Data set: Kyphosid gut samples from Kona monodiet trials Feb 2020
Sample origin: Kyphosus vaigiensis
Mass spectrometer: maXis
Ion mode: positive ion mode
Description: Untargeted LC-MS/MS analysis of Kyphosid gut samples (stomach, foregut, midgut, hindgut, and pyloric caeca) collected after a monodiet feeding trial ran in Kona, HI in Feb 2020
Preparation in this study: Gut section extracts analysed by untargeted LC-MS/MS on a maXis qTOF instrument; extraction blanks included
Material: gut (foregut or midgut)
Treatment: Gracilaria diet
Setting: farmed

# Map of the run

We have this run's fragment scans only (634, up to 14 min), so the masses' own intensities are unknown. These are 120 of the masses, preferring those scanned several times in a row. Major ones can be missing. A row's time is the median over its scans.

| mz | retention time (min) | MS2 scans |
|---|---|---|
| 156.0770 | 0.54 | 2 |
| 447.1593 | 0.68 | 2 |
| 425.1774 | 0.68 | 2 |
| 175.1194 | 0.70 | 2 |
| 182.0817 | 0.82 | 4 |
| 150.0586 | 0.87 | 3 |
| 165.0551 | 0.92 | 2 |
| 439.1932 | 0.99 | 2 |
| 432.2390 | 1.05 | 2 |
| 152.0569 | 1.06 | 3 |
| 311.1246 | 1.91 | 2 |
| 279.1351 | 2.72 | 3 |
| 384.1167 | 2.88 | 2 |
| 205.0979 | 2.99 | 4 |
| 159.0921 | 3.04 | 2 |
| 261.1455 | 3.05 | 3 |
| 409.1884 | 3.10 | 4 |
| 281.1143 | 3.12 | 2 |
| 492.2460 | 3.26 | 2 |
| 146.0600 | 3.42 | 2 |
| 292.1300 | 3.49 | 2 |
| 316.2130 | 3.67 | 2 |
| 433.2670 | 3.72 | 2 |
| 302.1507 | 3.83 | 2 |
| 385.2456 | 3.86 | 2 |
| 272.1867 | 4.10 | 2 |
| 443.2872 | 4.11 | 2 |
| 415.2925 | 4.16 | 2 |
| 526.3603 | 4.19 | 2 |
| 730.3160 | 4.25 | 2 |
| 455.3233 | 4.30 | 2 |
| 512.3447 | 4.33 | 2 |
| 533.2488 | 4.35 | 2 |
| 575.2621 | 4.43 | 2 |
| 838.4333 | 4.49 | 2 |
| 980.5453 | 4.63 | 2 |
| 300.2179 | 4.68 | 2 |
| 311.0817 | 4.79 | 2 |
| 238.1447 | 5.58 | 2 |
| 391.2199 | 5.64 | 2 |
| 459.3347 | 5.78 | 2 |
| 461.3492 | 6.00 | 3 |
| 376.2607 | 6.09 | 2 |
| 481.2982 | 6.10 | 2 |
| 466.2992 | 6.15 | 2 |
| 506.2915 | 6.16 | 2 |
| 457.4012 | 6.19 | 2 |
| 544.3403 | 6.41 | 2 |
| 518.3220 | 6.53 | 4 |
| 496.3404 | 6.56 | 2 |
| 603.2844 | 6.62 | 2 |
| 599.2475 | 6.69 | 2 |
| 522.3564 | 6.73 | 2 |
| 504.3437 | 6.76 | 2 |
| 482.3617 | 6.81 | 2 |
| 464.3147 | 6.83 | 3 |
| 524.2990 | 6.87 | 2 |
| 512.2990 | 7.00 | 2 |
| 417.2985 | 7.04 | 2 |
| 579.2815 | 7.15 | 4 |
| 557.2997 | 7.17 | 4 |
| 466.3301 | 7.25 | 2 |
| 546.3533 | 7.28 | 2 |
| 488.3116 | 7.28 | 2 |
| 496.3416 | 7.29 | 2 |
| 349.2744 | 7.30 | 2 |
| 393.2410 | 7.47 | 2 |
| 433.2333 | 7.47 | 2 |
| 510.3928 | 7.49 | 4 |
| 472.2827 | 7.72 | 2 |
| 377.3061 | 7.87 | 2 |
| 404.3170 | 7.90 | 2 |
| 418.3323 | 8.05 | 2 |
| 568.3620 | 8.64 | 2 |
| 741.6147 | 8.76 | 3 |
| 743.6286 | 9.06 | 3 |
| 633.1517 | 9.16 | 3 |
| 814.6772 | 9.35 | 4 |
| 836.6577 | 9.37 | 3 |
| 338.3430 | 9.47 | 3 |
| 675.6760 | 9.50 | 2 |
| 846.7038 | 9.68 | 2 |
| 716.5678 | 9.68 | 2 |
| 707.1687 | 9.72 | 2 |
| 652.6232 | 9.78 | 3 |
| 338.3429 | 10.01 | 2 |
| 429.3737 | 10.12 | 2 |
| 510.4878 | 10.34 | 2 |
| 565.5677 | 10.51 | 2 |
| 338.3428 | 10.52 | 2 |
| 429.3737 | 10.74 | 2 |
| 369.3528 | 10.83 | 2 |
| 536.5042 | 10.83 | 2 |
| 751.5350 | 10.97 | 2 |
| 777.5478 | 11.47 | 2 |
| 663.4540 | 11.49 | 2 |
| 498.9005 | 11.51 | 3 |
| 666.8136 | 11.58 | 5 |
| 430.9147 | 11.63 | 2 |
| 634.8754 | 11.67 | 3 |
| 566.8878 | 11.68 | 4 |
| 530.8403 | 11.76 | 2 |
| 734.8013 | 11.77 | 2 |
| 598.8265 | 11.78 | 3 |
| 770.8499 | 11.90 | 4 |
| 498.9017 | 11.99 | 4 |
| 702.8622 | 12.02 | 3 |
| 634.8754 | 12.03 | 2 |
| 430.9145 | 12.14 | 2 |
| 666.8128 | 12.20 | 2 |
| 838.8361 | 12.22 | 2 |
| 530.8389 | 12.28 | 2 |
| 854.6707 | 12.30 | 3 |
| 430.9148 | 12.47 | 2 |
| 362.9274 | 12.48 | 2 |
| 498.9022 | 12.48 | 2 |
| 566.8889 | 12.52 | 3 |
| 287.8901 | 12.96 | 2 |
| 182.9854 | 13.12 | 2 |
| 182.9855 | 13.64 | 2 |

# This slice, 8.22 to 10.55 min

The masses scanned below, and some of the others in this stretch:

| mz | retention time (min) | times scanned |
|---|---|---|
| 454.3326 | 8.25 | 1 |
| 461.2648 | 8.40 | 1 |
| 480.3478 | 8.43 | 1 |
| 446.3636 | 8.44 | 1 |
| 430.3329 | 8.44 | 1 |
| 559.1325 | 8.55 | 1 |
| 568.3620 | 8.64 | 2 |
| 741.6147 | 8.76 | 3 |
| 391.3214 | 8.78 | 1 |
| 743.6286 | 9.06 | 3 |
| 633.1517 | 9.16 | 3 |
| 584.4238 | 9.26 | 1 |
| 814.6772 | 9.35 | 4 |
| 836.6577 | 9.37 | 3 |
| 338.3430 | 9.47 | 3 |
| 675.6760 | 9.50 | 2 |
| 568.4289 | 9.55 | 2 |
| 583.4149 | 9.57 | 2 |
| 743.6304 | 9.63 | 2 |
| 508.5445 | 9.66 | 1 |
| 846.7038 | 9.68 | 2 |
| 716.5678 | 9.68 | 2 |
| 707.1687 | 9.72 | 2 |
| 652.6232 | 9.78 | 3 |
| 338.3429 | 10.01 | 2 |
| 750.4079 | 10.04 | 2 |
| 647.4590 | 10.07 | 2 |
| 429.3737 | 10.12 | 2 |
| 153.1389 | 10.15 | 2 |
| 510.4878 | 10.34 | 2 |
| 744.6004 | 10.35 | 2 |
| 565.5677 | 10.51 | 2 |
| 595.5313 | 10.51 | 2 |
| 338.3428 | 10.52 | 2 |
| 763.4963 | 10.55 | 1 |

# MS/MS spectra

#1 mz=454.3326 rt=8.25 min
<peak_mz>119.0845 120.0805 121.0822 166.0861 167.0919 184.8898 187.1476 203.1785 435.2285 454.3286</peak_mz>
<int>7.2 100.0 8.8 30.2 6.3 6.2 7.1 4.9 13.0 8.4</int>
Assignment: Likely formula C29H43NO3 ([M+H]+, ion C29H44NO3+). Class: Carboxylic acids and derivatives.
Annotated peaks: 119.0845 C9H11+; 120.0805 C8H10N+; 166.0861 C9H12NO2+; 187.1476 C14H19+; 203.1785 C15H23+; 454.3286 precursor

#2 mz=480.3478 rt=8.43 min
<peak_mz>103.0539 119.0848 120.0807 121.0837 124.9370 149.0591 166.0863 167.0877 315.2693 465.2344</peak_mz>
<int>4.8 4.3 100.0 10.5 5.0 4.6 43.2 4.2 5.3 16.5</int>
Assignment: Likely formula C31H45NO3 ([M+H]+, ion C31H46NO3+).
Annotated peaks: 103.0539 C8H7+; 119.0848 C9H11+; 120.0807 C8H10N+; 149.0591 C9H9O2+; 166.0863 C9H12NO2+; 315.2693 C22H35O+

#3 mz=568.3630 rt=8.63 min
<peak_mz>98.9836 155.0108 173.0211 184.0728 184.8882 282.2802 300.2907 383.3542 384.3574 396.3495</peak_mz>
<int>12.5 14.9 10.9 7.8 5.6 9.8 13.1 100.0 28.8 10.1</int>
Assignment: The ion is C27H55NO9P+.

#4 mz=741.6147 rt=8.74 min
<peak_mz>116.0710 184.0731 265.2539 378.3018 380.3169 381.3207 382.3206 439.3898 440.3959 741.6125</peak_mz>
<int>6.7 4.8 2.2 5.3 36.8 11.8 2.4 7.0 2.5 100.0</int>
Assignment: Tentative composition C42H84NaO8+. The selected precursor is its M+2 isotope peak.

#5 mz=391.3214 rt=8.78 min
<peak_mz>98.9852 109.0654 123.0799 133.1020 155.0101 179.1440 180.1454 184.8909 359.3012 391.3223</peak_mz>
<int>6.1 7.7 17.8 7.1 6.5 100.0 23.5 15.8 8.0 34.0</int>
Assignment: Small ions: 133.1020 C10H13+, 109.0654 C7H9O+.

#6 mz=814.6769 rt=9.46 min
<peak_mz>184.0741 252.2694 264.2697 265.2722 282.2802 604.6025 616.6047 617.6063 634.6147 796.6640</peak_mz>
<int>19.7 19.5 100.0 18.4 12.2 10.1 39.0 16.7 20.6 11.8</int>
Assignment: Likely formula C47H91NO9 ([M+H]+, ion C47H92NO9+). Class: Sphingolipids.
Annotated peaks: 252.2694 C17H34N+; 264.2697 C18H34N+; 282.2802 C18H36NO+; 604.6025 C40H78NO2+; 616.6047 C41H78NO2+; 634.6147 C41H80NO3+; 796.6640 C47H90NO8+ loss of H2O

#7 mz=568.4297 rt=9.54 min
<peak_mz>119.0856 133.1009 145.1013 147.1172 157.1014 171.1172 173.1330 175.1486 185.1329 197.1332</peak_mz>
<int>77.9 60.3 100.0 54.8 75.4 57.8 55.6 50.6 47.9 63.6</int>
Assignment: Small ions: 173.1330 C13H17+, 171.1172 C13H15+, 157.1014 C12H13+, 147.1172 C11H15+, 145.1013 C11H13+, 133.1009 C10H13+, 119.0856 C9H11+.

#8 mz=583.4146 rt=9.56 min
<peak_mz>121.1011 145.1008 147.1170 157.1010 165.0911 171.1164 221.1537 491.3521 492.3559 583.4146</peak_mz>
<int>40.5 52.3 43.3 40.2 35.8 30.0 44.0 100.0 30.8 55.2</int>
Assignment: Likely formula C40H54O3 ([M+H]+, ion C40H55O3+). Class: Prenol lipids.
Structure candidates for C40H54O3 [M+H]+, most likely first: Cyclodiadinoxanthin, CC(C#CC1=C(C)CC(O)CC1(C)C)=CC=CC(C)=CC=CC=C(C)C=CC=C(C)C=CC12OC(CC1(C)C)CC2(C)O: 0.14; 7,8-Didehydrodeepoxysalmoxanthin/ Gobiusxanthin, CC(C#CC1=C(C)CC(O)CC1(C)C)=CC=CC(C)=CC=CC=C(C)C=CC=C(C)C=CC1(O)C(C)=CC(O)CC1(C)C: 0.10; fritschiellaxanthin, CC(C=CC=C(C)C=CC1=C(C)C(=O)C(O)CC1(C)C)=CC=CC=C(C)C=CC=C(C)C=CC1C(C)=CC(O)CC1(C)C: 0.06; none of these: 0.70
Annotated peaks: 121.1011 C9H13+; 145.1008 C11H13+; 147.1170 C11H15+; 157.1010 C12H13+; 165.0911 C10H13O2+; 171.1164 C13H15+; 221.1537 C14H21O2+; 491.3521 C33H47O3+ loss of C7H8; 583.4146 precursor

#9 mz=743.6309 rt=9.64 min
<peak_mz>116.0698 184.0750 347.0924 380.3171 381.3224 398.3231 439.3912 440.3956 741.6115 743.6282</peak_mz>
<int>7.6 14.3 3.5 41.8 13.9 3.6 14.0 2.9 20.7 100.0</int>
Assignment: Small ions: 116.0698 C5H10NO2+.

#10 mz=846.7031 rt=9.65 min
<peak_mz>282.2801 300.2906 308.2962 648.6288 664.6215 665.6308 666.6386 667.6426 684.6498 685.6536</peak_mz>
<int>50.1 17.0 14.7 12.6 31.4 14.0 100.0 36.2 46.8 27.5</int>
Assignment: Likely formula C48H95NO10 ([M+H]+, ion C48H96NO10+). Class: Sphingolipids.
Annotated peaks: 282.2801 C18H36NO+; 300.2906 C18H38NO2+; 308.2962 C20H38NO+; 648.6288 C42H82NO3+; 664.6215 C42H82NO4+; 666.6386 C42H84NO4+; 684.6498 C42H86NO5+

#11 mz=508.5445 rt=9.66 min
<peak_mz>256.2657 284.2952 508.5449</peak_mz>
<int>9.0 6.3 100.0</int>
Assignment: Likely formula C34H69NO ([M+H]+, ion C34H70NO+).

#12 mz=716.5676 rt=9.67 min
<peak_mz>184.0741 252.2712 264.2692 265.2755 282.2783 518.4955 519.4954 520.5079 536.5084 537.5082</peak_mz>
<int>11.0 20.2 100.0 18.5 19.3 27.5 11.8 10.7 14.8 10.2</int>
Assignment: Likely formula C40H77NO9 ([M+H]+, ion C40H78NO9+). Class: Sphingolipids.
Annotated peaks: 264.2692 C18H34N+; 282.2783 C18H36NO+; 518.4955 C34H64NO2+; 520.5079 C34H66NO2+

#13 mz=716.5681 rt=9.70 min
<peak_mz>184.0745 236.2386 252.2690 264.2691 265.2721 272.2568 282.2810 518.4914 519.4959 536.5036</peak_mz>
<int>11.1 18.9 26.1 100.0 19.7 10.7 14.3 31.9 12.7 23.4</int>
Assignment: Tentatively the lipid HexCer 34:1;O3 (C40H77NO9, [M+H]+). A better scan would help confirm this.
Annotated peaks: 252.2690 C17H34N+; 264.2691 C18H34N+; 272.2568 C16H34NO2+; 518.4914 C34H64NO2+; 536.5036 C34H66NO3+

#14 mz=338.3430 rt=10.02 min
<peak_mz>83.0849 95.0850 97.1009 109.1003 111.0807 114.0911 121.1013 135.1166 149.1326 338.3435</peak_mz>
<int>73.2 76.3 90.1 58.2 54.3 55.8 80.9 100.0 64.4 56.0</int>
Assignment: Likely formula C22H43NO ([M+H]+, ion C22H44NO+). Class: Fatty Acyls.
Annotated peaks: 83.0849 C6H11+; 95.0850 C7H11+; 97.1009 C7H13+; 109.1003 C8H13+; 111.0807 C7H11O+; 114.0911 C6H12NO+; 121.1013 C9H13+; 135.1166 C10H15+; 149.1326 C11H17+; 338.3435 precursor

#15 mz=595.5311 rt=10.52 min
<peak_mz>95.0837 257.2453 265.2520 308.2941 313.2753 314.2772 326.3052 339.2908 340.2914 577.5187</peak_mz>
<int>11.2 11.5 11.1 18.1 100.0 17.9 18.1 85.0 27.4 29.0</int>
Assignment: Neutral losses: H2O to 577.5187.

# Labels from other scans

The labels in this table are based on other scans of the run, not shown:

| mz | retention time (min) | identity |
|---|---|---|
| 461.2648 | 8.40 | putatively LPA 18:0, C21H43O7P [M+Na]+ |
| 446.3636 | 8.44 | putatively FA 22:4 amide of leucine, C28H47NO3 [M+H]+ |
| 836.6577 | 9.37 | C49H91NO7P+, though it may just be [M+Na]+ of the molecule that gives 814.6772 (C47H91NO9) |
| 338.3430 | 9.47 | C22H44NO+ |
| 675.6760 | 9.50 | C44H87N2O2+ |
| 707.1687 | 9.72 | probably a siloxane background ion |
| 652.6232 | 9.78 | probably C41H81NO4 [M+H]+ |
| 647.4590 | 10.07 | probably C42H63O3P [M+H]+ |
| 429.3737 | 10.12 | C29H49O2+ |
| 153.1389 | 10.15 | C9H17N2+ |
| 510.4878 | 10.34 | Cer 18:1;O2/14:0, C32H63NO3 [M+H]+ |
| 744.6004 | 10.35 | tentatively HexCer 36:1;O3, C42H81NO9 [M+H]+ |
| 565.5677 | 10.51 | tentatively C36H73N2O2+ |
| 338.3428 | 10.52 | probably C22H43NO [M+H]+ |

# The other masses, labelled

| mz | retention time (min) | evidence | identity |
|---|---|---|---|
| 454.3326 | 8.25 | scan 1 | probably C29H43NO3 [M+H]+ |
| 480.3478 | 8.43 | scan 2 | probably C31H45NO3 [M+H]+ |
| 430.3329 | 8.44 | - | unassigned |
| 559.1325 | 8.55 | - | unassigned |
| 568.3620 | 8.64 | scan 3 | probably C27H55NO9P+ |
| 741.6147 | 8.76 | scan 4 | perhaps an isotope peak of C42H84NaO8+ |
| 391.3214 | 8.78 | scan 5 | unassigned |
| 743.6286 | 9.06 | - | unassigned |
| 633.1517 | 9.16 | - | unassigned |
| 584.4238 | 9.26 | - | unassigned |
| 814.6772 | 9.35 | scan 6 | probably C47H91NO9 [M+H]+ |
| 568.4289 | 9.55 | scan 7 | unassigned |
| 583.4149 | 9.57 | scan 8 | probably C40H54O3 [M+H]+ |
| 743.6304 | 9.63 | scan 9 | unassigned |
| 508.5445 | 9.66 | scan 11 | probably C34H69NO [M+H]+ |
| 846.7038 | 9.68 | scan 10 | probably C48H95NO10 [M+H]+ |
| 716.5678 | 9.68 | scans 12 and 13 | tentatively HexCer 34:1;O3, C40H77NO9 [M+H]+ |
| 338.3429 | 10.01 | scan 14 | probably C22H43NO [M+H]+ |
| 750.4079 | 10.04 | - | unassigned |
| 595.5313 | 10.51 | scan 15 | unassigned |
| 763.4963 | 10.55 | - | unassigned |